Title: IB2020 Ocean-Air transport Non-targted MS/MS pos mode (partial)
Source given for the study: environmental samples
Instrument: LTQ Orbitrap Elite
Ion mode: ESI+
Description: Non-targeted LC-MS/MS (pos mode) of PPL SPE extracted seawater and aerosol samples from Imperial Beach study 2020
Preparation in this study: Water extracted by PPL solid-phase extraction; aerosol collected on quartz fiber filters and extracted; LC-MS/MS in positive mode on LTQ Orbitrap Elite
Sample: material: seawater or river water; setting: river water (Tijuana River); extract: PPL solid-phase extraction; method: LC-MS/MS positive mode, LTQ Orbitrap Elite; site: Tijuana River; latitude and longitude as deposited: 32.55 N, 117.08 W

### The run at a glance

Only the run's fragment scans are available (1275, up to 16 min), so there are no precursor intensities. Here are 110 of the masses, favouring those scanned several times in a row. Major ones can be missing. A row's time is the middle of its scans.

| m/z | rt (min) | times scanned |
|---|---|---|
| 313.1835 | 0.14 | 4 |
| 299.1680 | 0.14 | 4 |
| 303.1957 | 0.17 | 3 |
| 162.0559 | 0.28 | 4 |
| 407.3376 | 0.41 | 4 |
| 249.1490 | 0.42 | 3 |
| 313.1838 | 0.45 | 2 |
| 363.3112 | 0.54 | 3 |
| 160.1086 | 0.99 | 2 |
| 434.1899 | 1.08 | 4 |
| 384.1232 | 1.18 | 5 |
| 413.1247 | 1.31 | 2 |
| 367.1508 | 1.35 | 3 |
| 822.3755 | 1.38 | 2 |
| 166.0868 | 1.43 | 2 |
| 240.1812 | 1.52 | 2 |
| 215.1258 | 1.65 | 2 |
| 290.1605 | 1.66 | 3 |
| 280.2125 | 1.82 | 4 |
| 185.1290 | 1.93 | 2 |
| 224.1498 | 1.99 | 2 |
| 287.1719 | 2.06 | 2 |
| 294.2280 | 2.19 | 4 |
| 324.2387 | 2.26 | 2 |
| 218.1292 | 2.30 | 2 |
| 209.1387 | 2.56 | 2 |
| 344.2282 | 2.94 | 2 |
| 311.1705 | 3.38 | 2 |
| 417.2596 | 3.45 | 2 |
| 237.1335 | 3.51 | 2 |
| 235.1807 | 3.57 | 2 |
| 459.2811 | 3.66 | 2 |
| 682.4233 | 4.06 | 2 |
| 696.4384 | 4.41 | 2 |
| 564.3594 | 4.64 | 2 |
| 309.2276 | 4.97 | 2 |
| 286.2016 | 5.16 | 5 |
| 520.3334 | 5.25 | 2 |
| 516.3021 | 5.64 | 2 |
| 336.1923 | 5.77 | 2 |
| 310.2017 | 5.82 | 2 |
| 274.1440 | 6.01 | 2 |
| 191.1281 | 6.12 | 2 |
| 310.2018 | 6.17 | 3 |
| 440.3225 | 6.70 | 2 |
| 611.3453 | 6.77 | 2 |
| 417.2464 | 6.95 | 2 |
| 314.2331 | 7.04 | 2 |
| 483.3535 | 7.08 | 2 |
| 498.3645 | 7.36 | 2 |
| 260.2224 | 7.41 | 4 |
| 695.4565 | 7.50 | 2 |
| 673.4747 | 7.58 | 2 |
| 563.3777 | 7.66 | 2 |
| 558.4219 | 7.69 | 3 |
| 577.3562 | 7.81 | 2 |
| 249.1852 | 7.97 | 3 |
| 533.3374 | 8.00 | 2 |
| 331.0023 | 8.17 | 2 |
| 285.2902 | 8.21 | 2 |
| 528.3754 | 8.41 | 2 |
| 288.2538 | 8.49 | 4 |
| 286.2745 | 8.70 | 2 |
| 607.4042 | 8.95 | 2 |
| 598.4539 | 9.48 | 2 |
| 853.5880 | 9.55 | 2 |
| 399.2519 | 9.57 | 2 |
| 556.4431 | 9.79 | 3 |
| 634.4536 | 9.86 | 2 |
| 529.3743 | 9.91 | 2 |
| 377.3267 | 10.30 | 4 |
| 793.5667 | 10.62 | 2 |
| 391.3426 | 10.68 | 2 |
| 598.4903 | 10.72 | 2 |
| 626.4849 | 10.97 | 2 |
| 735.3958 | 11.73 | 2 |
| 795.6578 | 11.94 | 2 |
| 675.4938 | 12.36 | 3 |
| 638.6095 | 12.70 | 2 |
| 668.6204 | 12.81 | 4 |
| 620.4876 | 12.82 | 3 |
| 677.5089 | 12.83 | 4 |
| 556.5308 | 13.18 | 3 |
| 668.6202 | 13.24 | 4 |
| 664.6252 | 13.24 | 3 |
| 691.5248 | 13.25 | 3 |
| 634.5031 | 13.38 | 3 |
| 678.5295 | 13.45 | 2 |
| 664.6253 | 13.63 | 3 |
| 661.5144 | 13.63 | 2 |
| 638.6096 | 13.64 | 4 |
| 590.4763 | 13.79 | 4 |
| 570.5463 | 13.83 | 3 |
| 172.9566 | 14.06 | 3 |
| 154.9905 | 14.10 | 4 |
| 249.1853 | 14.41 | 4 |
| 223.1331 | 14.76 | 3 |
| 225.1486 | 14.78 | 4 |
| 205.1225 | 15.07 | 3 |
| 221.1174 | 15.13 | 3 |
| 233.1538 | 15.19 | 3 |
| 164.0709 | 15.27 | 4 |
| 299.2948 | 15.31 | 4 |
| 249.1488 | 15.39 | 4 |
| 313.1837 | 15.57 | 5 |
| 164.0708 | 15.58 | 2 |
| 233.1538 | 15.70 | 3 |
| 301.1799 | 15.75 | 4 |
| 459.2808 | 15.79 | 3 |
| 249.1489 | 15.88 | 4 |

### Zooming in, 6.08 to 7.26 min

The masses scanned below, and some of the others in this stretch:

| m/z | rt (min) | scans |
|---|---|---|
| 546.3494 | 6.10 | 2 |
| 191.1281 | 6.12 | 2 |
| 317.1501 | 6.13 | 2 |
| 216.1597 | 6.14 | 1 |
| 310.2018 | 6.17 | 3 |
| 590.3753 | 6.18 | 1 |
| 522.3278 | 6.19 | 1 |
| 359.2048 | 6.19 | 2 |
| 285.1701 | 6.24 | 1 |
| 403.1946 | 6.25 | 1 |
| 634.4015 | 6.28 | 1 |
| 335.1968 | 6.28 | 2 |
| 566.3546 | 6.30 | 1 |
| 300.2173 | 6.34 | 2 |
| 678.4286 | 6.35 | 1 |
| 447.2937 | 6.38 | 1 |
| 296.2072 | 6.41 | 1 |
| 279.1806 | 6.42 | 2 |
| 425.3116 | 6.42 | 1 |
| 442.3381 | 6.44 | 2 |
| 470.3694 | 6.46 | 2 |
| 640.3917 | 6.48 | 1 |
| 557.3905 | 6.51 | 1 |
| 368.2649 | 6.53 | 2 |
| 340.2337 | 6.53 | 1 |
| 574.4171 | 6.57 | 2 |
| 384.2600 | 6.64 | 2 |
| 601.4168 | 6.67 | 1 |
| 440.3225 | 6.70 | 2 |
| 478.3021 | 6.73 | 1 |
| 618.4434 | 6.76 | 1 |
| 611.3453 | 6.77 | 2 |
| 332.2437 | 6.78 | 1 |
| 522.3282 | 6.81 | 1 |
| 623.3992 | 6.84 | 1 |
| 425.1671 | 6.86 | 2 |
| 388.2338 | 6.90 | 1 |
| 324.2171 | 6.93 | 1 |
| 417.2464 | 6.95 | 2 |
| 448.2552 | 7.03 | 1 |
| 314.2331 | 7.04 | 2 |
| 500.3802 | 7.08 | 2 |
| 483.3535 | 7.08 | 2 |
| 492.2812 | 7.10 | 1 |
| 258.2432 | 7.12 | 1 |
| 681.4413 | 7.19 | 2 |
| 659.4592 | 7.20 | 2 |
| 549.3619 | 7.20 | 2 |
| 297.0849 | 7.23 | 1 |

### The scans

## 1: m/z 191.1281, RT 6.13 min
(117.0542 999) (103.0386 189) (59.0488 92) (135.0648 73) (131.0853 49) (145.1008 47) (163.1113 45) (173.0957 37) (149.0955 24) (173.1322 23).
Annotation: Fragments: 117.0542 C5H9O3+, 103.0386 C4H7O3+. Likely formula C9H18O4 ([M+H]+, ion C9H19O4+). Confidence 0.95.

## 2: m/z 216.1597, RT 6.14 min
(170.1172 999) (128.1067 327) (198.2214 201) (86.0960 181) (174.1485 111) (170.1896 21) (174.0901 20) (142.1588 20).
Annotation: Assigned product ions: 174.1485 C9H20NO2+, 170.1172 C9H16NO2+, 128.1067 C7H14NO+, 86.0960 C5H12N+. Ethyl 3-(N-butylacetamido)propionate, CCCCN(CCC(=O)OCC)C(C)=O; C11H21NO3, [M+H]+. No standard was run. Confidence 0.93. Likely class: Carboxylic acids and derivatives.
Ranked candidates for C11H21NO3 [M+H]+: Ethyl 3-(N-butylacetamido)propionate, CCCCN(CCC(=O)OCC)C(C)=O 0.93; not listed 0.07

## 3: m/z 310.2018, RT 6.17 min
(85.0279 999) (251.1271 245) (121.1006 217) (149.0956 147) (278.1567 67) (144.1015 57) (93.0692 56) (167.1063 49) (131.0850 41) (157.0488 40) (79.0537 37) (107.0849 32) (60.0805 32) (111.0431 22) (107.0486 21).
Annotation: Peaks explained: 251.1271 C14H19O4+, 85.0279 C4H5O2+. [M+H]+ of CAR 10:3, C17H27NO4 (rule-based lipid annotation). Double-bond position and branching are not determined.

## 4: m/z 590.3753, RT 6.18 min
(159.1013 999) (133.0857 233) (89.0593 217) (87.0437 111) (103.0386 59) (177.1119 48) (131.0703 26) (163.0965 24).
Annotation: Assigned ions: 159.1013 C8H15O3+, 133.0857 C6H13O3+, 89.0593 C4H9O2+. Likely formula C26H52O13 ([M+NH4]+, ion C26H56NO13+). Confidence 0.99.
Ranked candidates for C26H52O13 [M+NH4]+: CCCCOC(=O)COCCOCCOCCOCCOCCOCCOCCOCCOCCOCCO (in silico) 0.14; not listed 0.86

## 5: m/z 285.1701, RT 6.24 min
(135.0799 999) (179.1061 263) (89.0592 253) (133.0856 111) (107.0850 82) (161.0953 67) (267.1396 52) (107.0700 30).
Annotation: Peaks explained: 179.1061 C11H15O2+, 135.0799 C9H11O+, 133.0856 C6H13O3+, 107.0850 C8H11+, 89.0592 C4H9O2+. Likely formula C15H24O5 ([M+H]+, ion C15H25O5+). Confidence 0.99.
Ranked candidates for C15H24O5 [M+H]+: CC1=CC2OCCOCCOCCOCCOC2C=C1 0.14; 2-[2-[2-[2-(3-methylphenoxy)ethoxy]ethoxy]ethoxy]ethanol, Cc1cccc(OCCOCCOCCOCCO)c1 0.11; 2-[2-[2-[2-(4-methylphenoxy)ethoxy]ethoxy]ethoxy]ethanol, Cc1ccc(OCCOCCOCCOCCO)cc1 0.11; not listed 0.64

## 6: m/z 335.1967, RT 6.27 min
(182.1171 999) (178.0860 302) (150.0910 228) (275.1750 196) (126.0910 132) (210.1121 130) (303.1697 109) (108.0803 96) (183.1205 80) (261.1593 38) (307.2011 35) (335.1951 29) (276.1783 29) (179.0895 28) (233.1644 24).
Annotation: Fragments: 182.1171 C10H16NO2+, 178.0860 C10H12NO2+, 150.0910 C9H12NO+. Likely formula C18H26N2O4 ([M+H]+, ion C18H27N2O4+). Confidence 0.85.

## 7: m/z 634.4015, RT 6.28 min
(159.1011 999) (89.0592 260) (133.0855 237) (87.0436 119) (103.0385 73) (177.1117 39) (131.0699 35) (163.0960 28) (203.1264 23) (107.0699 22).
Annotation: Peaks explained: 159.1011 C8H15O3+, 133.0855 C6H13O3+, 103.0385 C4H7O3+, 89.0592 C4H9O2+, 87.0436 C4H7O2+. Likely formula C28H56O14 ([M+NH4]+, ion C28H60NO14+). Confidence 1.00. Likely class: Carboxylic acids and derivatives.
Ranked candidates for C28H56O14 [M+NH4]+: CCCCOC(=O)COCCOCCOCCOCCOCCOCCOCCOCCOCCOCCOCCO (in silico) 0.14; CC(C)(C)OC(=O)COCCOCCOCCOCCOCCOCCOCCOCCOCCOCCOCCO 0.04; not listed 0.82

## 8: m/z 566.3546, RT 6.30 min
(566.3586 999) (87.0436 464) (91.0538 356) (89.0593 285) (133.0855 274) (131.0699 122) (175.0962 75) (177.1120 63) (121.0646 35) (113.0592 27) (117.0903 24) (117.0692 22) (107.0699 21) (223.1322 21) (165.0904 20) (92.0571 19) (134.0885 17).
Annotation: Fragments: 175.0962 C8H15O4+, 133.0855 C6H13O3+, 131.0699 C6H11O3+, 91.0538 C7H7+, 89.0593 C4H9O2+, 87.0436 C4H7O2+. Likely OCCOCCOCCOCCOCCOCCOCCOCCOCCOCCOCc1ccccc1 (C27H48O11, [M+NH4]+). Confidence 0.74.
Ranked candidates for C27H48O11 [M+NH4]+: OCCOCCOCCOCCOCCOCCOCCOCCOCCOCCOCc1ccccc1 0.74; not listed 0.26

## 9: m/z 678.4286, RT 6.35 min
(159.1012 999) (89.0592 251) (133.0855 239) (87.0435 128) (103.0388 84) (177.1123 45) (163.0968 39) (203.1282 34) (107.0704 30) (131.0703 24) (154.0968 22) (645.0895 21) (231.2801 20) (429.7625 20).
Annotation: Assigned product ions: 177.1123 C8H17O4+, 159.1012 C8H15O3+, 133.0855 C6H13O3+, 103.0388 C4H7O3+, 89.0592 C4H9O2+, 87.0435 C4H7O2+. Likely formula C30H60O15 ([M+NH4]+, ion C30H64NO15+). Confidence 0.99.

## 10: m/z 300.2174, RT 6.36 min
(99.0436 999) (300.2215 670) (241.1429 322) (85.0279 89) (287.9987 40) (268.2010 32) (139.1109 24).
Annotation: Fragment formulas: 241.1429 C13H21O4+, 99.0436 C5H7O2+, 85.0279 C4H5O2+. Composition C16H30NO4+; not identified further. Confidence 1.00. Likely class: Fatty Acyls.
Ranked candidates for C16H30NO4 [M]+: [4-carboxy-3-[(E)-oct-2-enoyl]oxybutyl]-trimethylazanium, CCCCCC=CC(=O)OC(CC[N+](C)(C)C)CC(=O)O 0.24; not listed 0.76

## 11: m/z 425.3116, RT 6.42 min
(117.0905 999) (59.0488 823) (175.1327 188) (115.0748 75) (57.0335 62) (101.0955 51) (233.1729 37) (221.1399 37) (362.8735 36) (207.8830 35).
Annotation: Fragments: 175.1327 C9H19O3+, 117.0905 C6H13O2+, 115.0748 C6H11O2+, 59.0488 C3H7O+. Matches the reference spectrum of PPG (7). Formula C21H44O8, ion [M+H]+, structure CC(O)COC(C)COC(C)COC(C)COC(C)COC(C)COC(C)CO.

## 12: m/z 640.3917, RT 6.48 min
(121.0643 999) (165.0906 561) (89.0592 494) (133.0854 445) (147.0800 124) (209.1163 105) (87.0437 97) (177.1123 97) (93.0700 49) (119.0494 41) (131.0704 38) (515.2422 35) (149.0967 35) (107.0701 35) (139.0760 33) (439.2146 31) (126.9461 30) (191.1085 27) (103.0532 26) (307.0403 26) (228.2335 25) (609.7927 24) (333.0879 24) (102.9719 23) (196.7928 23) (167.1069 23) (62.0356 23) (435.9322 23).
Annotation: Assigned product ions: 165.0906 C10H13O2+, 133.0854 C6H13O3+, 121.0643 C8H9O+, 89.0592 C4H9O2+. Likely OCCOCCOCCOCCOCCOCCOCCOCCOCCOCCOCCOCCOc1ccccc1 (C30H54O13, [M+NH4]+). Confidence 0.74.
Ranked candidates for C30H54O13 [M+NH4]+: OCCOCCOCCOCCOCCOCCOCCOCCOCCOCCOCCOCCOc1ccccc1 0.74; not listed 0.26

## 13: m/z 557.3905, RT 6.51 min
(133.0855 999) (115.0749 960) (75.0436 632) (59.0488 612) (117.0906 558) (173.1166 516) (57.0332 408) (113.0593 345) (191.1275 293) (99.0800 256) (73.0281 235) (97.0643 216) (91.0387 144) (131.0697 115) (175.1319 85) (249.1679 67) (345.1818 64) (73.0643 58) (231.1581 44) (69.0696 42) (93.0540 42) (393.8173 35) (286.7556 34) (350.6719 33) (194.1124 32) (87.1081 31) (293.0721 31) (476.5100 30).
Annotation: Fragment formulas: 133.0855 C6H13O3+, 115.0749 C6H11O2+, 75.0436 C3H7O2+. Likely formula C27H56O11 ([M+H]+, ion C27H57O11+). Confidence 0.95.

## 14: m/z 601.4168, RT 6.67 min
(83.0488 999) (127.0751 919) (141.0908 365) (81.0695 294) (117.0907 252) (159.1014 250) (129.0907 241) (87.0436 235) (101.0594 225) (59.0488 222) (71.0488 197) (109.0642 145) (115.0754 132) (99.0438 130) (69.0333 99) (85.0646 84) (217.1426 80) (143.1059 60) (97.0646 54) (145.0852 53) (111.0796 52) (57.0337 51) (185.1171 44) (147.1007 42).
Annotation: Assigned product ions: 141.0908 C8H13O2+, 127.0751 C7H11O2+, 83.0488 C5H7O+, 81.0695 C6H9+. Ion formula probably C29H61O12+. Confidence 0.82.

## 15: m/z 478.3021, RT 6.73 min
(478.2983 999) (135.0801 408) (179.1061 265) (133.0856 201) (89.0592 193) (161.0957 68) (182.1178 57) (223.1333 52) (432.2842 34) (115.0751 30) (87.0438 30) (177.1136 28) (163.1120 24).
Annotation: Assigned product ions: 179.1061 C11H15O2+, 135.0801 C9H11O+. Likely formula C23H40O9 ([M+NH4]+, ion C23H44NO9+). Confidence 0.94.
Ranked candidates for C23H40O9 [M+NH4]+: Cc1cccc(OCCOCCOCCOCCOCCOCCOCCOCCO)c1 0.10; Cc1ccc(OCCOCCOCCOCCOCCOCCOCCOCCO)cc1 (in silico) 0.05; not listed 0.85

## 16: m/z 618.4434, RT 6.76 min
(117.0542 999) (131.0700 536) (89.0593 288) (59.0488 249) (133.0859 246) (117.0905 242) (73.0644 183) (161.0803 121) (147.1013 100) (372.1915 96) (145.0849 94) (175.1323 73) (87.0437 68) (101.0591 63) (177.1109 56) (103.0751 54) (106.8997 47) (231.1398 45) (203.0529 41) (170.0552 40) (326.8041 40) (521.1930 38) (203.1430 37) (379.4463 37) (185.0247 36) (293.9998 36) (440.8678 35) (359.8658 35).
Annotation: Likely formula C29H60O12 ([M+NH4]+, ion C29H64NO12+). A better scan would help confirm this. Confidence 0.79.
Ranked candidates for C29H60O12 [M+NH4]+: CC(CO)OCC(C)OCC(C)OCC(C)OCC(C)OCC(C)OCC(C)OCCOCCOCCOCCO (in silico) 0.14; not listed 0.86

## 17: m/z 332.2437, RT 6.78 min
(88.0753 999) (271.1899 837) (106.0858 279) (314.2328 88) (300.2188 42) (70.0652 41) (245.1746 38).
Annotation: Assigned ions: 271.1899 C15H27O4+, 106.0858 C4H12NO2+, 88.0753 C4H10NO+. Likely formula C17H33NO5 ([M+H]+, ion C17H34NO5+). Confidence 1.00.
Ranked candidates for C17H33NO5 [M+H]+: O=C(O)CCCCCCCCCCCC(=O)OCCNCCO (in silico) 0.21; not listed 0.79

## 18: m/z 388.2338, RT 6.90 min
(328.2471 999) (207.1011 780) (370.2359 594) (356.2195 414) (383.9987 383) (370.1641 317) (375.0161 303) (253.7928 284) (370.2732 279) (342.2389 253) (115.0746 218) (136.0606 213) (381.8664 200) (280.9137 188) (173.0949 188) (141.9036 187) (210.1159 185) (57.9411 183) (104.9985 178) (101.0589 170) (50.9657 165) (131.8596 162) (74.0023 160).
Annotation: Ion formula probably C19H34NO7+. This ion alone may not settle the call.

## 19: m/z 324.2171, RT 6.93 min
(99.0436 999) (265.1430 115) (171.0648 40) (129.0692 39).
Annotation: Peaks explained: 265.1430 C15H21O4+, 99.0436 C5H7O2+. Composition C18H30NO4+; not identified further. Confidence 1.00.

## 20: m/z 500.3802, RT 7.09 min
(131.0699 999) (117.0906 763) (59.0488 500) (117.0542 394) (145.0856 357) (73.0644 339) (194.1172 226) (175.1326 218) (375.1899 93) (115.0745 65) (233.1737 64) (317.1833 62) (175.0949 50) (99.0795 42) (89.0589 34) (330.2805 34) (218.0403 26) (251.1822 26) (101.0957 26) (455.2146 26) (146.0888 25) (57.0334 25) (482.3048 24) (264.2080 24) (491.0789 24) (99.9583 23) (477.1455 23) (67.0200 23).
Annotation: Peaks explained: 145.0856 C7H13O3+, 131.0699 C6H11O3+, 117.0906 C6H13O2+, 117.0542 C5H9O3+, 73.0644 C4H9O+, 59.0488 C3H7O+. Composition C24H54NO9+; not identified further. Confidence 0.98. Likely class: Organooxygen compounds.

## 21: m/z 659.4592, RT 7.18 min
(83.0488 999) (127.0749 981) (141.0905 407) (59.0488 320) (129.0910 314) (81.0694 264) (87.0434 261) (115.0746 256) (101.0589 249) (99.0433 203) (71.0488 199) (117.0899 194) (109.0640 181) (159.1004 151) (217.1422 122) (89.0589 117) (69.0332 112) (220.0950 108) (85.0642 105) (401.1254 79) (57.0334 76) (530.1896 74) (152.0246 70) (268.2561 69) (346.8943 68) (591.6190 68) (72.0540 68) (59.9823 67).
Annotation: Fragment formulas: 141.0905 C8H13O2+, 127.0749 C7H11O2+, 83.0488 C5H7O+, 59.0488 C3H7O+. Ion formula probably C32H67O13+. Confidence 0.50.

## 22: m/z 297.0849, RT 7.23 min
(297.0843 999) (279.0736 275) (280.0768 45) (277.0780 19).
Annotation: Peaks explained: 279.0736 C14H10F3N2O+, 277.0780 C14H11F2N2O2+. Flunixin, Cc1c(Nc2ncccc2C(=O)O)cccc1C(F)(F)F; C14H11F3N2O2, [M+H]+. No standard was run. Confidence 0.96. Likely class: Benzene and substituted derivatives.
Ranked candidates for C14H11F3N2O2 [M+H]+: Flunixin, Cc1c(Nc2ncccc2C(=O)O)cccc1C(F)(F)F 0.96; not listed 0.04

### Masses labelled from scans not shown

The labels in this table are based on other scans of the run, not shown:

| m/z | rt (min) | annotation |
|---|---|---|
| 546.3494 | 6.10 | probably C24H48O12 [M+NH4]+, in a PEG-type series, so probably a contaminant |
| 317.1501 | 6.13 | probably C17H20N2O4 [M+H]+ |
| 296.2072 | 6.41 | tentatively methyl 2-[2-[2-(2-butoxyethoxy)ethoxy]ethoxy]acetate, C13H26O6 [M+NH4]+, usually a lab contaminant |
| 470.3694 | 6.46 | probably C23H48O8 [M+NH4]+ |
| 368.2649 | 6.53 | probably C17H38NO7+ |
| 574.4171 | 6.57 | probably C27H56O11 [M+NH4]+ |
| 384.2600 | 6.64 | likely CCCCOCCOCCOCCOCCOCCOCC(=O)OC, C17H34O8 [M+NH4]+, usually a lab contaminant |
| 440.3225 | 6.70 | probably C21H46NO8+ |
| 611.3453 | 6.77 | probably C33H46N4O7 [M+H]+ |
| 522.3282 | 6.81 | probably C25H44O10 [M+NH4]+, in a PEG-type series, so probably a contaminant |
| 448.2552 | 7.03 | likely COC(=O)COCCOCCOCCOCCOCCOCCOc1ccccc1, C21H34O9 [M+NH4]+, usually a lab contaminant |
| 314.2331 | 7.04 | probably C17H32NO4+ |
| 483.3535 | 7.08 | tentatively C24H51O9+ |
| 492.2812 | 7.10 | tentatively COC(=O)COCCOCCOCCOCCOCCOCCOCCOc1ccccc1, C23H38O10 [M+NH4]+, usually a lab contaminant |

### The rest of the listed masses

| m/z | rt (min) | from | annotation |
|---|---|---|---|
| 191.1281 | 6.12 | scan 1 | probably C9H18O4 [M+H]+ |
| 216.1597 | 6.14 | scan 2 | Ethyl 3-(N-butylacetamido)propionate, C11H21NO3 [M+H]+ |
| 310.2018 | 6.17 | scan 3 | CAR 10:3, C17H27NO4 [M+H]+ |
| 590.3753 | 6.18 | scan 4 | probably C26H52O13 [M+NH4]+, in a PEG-type series, so probably a contaminant |
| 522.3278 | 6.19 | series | probably an ethoxylated polymer, in a series 44.026 Da apart in neutral mass |
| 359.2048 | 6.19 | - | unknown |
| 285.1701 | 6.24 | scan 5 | probably C15H24O5 [M+H]+ |
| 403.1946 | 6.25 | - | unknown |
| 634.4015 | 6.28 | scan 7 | probably C28H56O14 [M+NH4]+, in a PEG-type series, so probably a contaminant |
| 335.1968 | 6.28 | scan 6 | probably C18H26N2O4 [M+H]+ |
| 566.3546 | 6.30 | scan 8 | likely OCCOCCOCCOCCOCCOCCOCCOCCOCCOCCOCc1ccccc1, C27H48O11 [M+NH4]+, usually a lab contaminant |
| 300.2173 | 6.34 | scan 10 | C16H30NO4+ |
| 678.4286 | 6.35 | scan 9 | probably C30H60O15 [M+NH4]+, in a PEG-type series, so probably a contaminant |
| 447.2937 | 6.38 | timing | probably [M+Na]+ of the molecule that gives 425.3116 (putatively PPG (7)), usually a lab contaminant |
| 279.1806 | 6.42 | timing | probably [M+H]+ of the molecule that gives 296.2072 (C13H26O6), usually a lab contaminant |
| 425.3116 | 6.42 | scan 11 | putatively PPG (7), C21H44O8 [M+H]+, usually a lab contaminant |
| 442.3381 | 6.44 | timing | probably [M+NH4]+ of the molecule that gives 425.3116 (putatively PPG (7)), usually a lab contaminant |
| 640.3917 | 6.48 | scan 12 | likely OCCOCCOCCOCCOCCOCCOCCOCCOCCOCCOCCOCCOc1ccccc1, C30H54O13 [M+NH4]+, usually a lab contaminant |
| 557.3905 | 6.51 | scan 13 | probably C27H56O11 [M+H]+ |
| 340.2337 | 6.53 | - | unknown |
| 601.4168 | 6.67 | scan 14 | tentatively C29H61O12+ |
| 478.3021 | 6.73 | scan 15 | probably C23H40O9 [M+NH4]+, in a PEG-type series, so probably a contaminant |
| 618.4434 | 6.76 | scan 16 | probably C29H60O12 [M+NH4]+ |
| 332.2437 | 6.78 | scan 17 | probably C17H33NO5 [M+H]+ |
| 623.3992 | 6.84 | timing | probably [M+Na]+ of the molecule that gives 618.4434 (C29H60O12) |
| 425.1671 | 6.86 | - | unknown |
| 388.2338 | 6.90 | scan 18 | tentatively C19H34NO7+ |
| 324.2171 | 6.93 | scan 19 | C18H30NO4+ |
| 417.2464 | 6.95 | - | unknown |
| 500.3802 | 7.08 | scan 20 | C24H54NO9+ |
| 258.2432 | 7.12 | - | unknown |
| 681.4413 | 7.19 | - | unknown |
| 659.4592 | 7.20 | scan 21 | tentatively C32H67O13+ |
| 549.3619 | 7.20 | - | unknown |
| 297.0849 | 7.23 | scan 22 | Flunixin, C14H11F3N2O2 [M+H]+ |

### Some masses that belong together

- At 6.41 min, 2 masses probably come from one molecule, tentatively methyl 2-[2-[2-(2-butoxyethoxy)ethoxy]ethoxy]acetate (C13H26O6), usually a lab contaminant: 296.2072 [M+NH4]+ and 279.1806 [M+H]+.
- At 6.42 min, 3 masses probably come from one molecule, putatively PPG (7) (C21H44O8), usually a lab contaminant: 425.3116 [M+H]+, 447.2937 [M+Na]+ and 442.3381 [M+NH4]+.
- At 6.76 min, 2 masses probably come from one molecule, C29H60O12: 618.4434 [M+NH4]+ and 623.3992 [M+Na]+.